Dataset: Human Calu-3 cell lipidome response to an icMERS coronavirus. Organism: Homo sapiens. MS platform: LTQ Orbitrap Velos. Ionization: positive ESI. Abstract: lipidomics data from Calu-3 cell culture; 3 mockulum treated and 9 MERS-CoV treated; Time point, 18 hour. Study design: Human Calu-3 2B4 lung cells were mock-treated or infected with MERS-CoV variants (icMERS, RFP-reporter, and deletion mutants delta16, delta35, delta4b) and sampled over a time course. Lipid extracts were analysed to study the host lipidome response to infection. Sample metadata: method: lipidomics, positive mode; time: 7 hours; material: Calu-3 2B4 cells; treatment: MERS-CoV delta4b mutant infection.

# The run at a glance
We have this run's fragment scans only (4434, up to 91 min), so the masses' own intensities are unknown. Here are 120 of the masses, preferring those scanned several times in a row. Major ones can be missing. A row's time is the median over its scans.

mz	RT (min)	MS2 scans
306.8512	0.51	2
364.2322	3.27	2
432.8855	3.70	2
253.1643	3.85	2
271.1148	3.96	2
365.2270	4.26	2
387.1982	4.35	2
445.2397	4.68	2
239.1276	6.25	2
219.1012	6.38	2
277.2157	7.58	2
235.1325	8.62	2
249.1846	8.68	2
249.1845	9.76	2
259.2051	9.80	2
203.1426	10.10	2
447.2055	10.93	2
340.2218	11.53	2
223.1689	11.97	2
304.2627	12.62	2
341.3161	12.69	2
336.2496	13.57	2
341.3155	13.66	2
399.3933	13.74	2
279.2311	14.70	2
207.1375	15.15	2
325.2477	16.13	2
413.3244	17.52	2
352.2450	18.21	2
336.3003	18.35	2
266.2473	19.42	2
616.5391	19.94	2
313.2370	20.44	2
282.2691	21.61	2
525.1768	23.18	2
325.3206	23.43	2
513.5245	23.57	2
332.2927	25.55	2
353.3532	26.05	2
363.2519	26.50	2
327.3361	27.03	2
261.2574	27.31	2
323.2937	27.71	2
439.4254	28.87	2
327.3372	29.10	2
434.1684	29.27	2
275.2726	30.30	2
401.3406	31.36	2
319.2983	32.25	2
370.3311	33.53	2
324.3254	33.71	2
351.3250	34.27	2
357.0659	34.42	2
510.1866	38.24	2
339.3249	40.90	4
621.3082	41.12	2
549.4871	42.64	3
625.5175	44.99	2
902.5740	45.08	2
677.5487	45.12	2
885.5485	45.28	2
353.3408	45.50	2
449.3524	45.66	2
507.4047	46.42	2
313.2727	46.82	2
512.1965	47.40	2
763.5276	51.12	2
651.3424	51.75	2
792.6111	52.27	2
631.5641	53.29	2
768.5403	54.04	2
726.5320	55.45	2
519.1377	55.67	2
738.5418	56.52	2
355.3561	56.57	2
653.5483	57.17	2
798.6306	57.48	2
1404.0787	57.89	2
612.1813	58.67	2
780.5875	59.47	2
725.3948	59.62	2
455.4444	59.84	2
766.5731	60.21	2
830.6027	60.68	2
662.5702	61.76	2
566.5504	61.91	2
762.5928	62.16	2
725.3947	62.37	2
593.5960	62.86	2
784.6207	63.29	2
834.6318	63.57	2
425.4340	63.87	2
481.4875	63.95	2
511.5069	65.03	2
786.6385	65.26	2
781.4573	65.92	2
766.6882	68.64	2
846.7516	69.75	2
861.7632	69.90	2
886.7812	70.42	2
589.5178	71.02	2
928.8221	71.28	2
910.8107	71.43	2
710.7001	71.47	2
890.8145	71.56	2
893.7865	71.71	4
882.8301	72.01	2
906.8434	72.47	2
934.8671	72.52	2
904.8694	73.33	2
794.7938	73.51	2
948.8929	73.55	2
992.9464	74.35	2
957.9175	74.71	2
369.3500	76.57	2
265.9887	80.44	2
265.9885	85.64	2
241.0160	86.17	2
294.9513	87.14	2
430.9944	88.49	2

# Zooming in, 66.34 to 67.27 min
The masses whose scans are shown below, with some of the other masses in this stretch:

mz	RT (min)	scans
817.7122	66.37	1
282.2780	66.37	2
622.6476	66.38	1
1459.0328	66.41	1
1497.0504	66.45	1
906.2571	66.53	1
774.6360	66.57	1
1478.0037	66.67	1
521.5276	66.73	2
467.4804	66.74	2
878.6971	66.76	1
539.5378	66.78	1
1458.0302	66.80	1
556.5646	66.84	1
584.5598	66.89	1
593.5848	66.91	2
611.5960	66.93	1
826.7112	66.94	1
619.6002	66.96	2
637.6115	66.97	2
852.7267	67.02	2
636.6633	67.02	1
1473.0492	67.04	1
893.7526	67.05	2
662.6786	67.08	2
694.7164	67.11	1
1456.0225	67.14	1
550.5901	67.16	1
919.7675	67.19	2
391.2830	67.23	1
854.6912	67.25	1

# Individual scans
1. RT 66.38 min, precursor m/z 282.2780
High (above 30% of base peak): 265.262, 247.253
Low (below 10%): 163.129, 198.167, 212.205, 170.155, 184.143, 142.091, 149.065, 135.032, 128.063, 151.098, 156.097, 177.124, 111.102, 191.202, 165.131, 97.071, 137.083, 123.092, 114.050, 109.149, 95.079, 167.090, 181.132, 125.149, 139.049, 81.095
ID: Ion formula probably C18H36NO+. Some main peaks are unassigned, so the spectrum may be mixed.

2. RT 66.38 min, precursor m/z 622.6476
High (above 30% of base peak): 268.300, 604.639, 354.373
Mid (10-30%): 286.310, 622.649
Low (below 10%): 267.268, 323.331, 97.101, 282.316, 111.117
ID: Ion C41H84NO2+, likely [M+H]+ of C41H83NO2; structure open.
Ranked candidates for C41H83NO2 [M+H]+:
  CCCCCCCCCCCCCCCCCCCCCCC(=O)NC(C)C(O)CCCCCCCCCCCCCCC (in silico): 19%
  something else: 81%
Peaks:
  267.268 C18H35O+
  268.300 C18H38N+
  286.310 C18H40NO+
  323.331 C22H43O+
  354.373 C23H48NO+
  604.639 C41H82NO+ (loss of H2O)
  622.649 precursor

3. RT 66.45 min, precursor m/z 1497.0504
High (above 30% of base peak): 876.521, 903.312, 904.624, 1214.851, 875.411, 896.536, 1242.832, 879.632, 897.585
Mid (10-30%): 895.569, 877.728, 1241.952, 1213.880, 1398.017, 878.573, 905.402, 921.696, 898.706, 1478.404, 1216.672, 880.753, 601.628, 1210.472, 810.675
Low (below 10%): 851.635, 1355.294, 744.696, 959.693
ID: Ion formula probably C83H152NO17P2+. Some main peaks are unassigned, so the spectrum may be mixed.

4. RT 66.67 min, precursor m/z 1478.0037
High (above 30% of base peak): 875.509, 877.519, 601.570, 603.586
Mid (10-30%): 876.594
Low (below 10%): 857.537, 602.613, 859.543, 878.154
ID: Ion formula probably C81H148NaO17P2+. A better scan would help confirm this. Some main peaks are unassigned, so the spectrum may be mixed.

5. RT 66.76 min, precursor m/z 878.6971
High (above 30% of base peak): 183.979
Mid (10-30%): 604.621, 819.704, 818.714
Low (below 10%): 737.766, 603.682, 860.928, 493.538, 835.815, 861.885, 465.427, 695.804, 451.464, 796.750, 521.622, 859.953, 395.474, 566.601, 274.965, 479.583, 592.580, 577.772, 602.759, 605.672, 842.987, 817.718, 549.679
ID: A weak lead: PC 44:3, C52H98NO8P, [M+H-H2O]+.
Peaks:
  603.682 C43H87+

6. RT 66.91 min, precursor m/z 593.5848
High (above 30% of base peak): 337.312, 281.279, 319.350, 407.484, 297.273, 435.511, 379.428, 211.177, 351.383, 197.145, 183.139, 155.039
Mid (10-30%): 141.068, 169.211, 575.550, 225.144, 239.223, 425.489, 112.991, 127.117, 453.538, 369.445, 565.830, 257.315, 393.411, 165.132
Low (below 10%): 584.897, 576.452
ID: Ion formula probably C39H77O3+. A better scan would help confirm this.

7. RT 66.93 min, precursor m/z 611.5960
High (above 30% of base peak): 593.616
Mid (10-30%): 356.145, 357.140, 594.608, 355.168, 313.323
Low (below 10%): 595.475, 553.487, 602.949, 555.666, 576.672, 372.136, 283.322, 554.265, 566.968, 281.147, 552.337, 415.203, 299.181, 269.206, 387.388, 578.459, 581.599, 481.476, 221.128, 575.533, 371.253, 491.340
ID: Ion formula probably C39H79O4+. A better scan would help confirm this. Some main peaks are unassigned, so the spectrum may be mixed.

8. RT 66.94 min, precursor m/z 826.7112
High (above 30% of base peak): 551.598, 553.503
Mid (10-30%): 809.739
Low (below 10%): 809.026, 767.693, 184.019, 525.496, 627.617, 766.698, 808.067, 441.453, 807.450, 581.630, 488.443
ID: Composition C49H96NO8+; not identified further. A better scan would help confirm this.

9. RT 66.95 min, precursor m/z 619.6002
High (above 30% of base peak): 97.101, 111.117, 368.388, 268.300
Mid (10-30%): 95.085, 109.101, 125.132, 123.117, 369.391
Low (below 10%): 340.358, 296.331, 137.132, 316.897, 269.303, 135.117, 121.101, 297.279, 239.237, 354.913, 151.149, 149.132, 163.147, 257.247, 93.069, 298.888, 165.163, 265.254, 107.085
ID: By mass alone: 137.132 C10H17+, 135.117 C10H15+, 125.132 C9H17+, 123.117 C9H15+, 121.101 C9H13+, 111.117 C8H15+, 109.101 C8H13+, 97.101 C7H13+, 95.085 C7H11+. Formula: undetermined. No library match.

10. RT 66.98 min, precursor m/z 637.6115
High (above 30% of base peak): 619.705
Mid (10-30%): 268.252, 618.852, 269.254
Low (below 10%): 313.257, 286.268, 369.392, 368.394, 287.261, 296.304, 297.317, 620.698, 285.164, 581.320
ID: Likely inorganic or metal-containing ion. A better scan would help confirm this.

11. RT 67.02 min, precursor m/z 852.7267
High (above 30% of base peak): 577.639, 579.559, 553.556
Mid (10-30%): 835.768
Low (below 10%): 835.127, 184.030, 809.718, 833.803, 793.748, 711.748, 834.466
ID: Ion formula probably C51H98NO8+. A better scan would help confirm this.

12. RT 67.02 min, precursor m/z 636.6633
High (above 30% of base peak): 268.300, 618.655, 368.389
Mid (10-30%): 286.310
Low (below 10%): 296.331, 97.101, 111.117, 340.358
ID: [M+H]+ of C42H85NO2; a weak lead is N-[(2S,3R)-3-hydroxyoctadecan-2-yl]tetracosanamide, CCCCCCCCCCCCCCCCCCCCCCCC(=O)NC(C)C(O)CCCCCCCCCCCCCCC or something close to it.
Peaks:
  268.300 C18H38N+
  286.310 C18H40NO+
  296.331 C20H42N+
  368.389 C24H50NO+
  618.655 C42H84NO+ (loss of H2O)

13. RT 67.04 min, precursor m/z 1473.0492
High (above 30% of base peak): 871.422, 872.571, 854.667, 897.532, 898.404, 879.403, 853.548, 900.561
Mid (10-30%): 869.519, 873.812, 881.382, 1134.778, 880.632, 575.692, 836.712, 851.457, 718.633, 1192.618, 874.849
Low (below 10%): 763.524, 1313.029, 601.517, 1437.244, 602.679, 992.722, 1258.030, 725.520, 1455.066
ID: Ion formula probably C81H152NO17P2+. Some main peaks are unassigned, so the spectrum may be mixed.

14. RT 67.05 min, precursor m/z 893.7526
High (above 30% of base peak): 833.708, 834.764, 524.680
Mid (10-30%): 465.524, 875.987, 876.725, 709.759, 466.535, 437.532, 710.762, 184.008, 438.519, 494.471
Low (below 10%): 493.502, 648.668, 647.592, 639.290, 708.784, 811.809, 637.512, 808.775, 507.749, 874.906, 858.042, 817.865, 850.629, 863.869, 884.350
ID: Ion formula probably C53H101N2O8+. Another ion of the same compound would help confirm this.

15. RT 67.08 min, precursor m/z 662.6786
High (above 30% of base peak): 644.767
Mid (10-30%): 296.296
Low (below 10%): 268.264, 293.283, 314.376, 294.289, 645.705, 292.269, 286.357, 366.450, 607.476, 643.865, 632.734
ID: Composition C44H88NO2+; not identified further. A better scan would help confirm this. Some main peaks are unassigned, so the spectrum may be mixed.

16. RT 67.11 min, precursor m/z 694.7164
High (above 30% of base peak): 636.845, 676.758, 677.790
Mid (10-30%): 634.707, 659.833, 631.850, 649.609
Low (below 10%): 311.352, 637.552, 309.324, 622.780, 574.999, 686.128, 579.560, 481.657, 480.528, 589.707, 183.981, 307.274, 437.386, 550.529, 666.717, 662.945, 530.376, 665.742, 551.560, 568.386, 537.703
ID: Likely inorganic or metal-containing ion.

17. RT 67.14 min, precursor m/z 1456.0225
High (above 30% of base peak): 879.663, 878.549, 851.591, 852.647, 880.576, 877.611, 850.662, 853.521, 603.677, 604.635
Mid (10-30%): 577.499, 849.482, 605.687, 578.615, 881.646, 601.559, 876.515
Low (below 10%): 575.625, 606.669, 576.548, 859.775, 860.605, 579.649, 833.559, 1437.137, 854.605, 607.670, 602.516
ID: Ion formula probably C81H149O17P2+. Another ion of the same compound would help confirm this. Some main peaks are unassigned, so the spectrum may be mixed.

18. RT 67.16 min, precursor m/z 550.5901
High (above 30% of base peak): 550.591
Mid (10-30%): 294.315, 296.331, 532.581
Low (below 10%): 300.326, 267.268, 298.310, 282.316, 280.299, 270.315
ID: Composition C37H76NO+; not identified further.
Peaks:
  267.268 C18H35O+
  294.315 C20H40N+
  296.331 C20H42N+
  298.310 C19H40NO+
  300.326 C19H42NO+
  532.581 C37H74N+ (loss of H2O)
  550.591 precursor

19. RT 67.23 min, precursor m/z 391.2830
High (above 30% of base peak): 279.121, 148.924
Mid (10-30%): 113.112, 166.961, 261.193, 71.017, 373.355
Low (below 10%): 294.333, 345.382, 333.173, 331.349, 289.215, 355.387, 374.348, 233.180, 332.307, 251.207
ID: Ion formula probably C24H39O4+. A better scan would help confirm this. Some main peaks are unassigned, so the spectrum may be mixed.

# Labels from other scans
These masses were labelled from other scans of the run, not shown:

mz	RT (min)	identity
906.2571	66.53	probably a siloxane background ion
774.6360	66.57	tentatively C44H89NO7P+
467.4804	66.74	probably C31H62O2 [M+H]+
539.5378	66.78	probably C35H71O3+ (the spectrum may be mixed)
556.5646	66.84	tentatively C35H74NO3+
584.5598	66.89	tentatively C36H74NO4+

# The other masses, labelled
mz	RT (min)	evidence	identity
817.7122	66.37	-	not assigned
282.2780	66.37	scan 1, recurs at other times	tentatively C18H36NO+ (the spectrum may be mixed) (perhaps background, or a peak's tail)
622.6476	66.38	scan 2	probably C41H83NO2 [M+H]+
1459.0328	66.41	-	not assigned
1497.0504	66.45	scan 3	tentatively C83H152NO17P2+ (the spectrum may be mixed)
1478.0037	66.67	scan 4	tentatively C81H148NaO17P2+ (the spectrum may be mixed)
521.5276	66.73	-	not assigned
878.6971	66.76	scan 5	tentatively PC 44:3, C52H98NO8P [M+H-H2O]+
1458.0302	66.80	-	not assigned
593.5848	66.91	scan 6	tentatively C39H77O3+
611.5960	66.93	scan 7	tentatively C39H79O4+ (the spectrum may be mixed)
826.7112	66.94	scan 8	probably C49H96NO8+
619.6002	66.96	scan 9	not assigned
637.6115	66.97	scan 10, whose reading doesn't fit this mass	not assigned
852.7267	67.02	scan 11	tentatively C51H98NO8+
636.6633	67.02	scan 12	tentatively N-[(2S,3R)-3-hydroxyoctadecan-2-yl]tetracosanamide or an isomer, C42H85NO2 [M+H]+
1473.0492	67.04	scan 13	tentatively C81H152NO17P2+ (the spectrum may be mixed)
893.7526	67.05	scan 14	tentatively C53H101N2O8+
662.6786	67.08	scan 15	probably C44H88NO2+ (the spectrum may be mixed)
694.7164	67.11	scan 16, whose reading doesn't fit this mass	not assigned
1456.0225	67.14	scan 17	tentatively C81H149O17P2+ (the spectrum may be mixed)
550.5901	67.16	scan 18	C37H76NO+
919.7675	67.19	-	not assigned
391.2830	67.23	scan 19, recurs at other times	tentatively C24H39O4+ (the spectrum may be mixed) (perhaps background, or a peak's tail)
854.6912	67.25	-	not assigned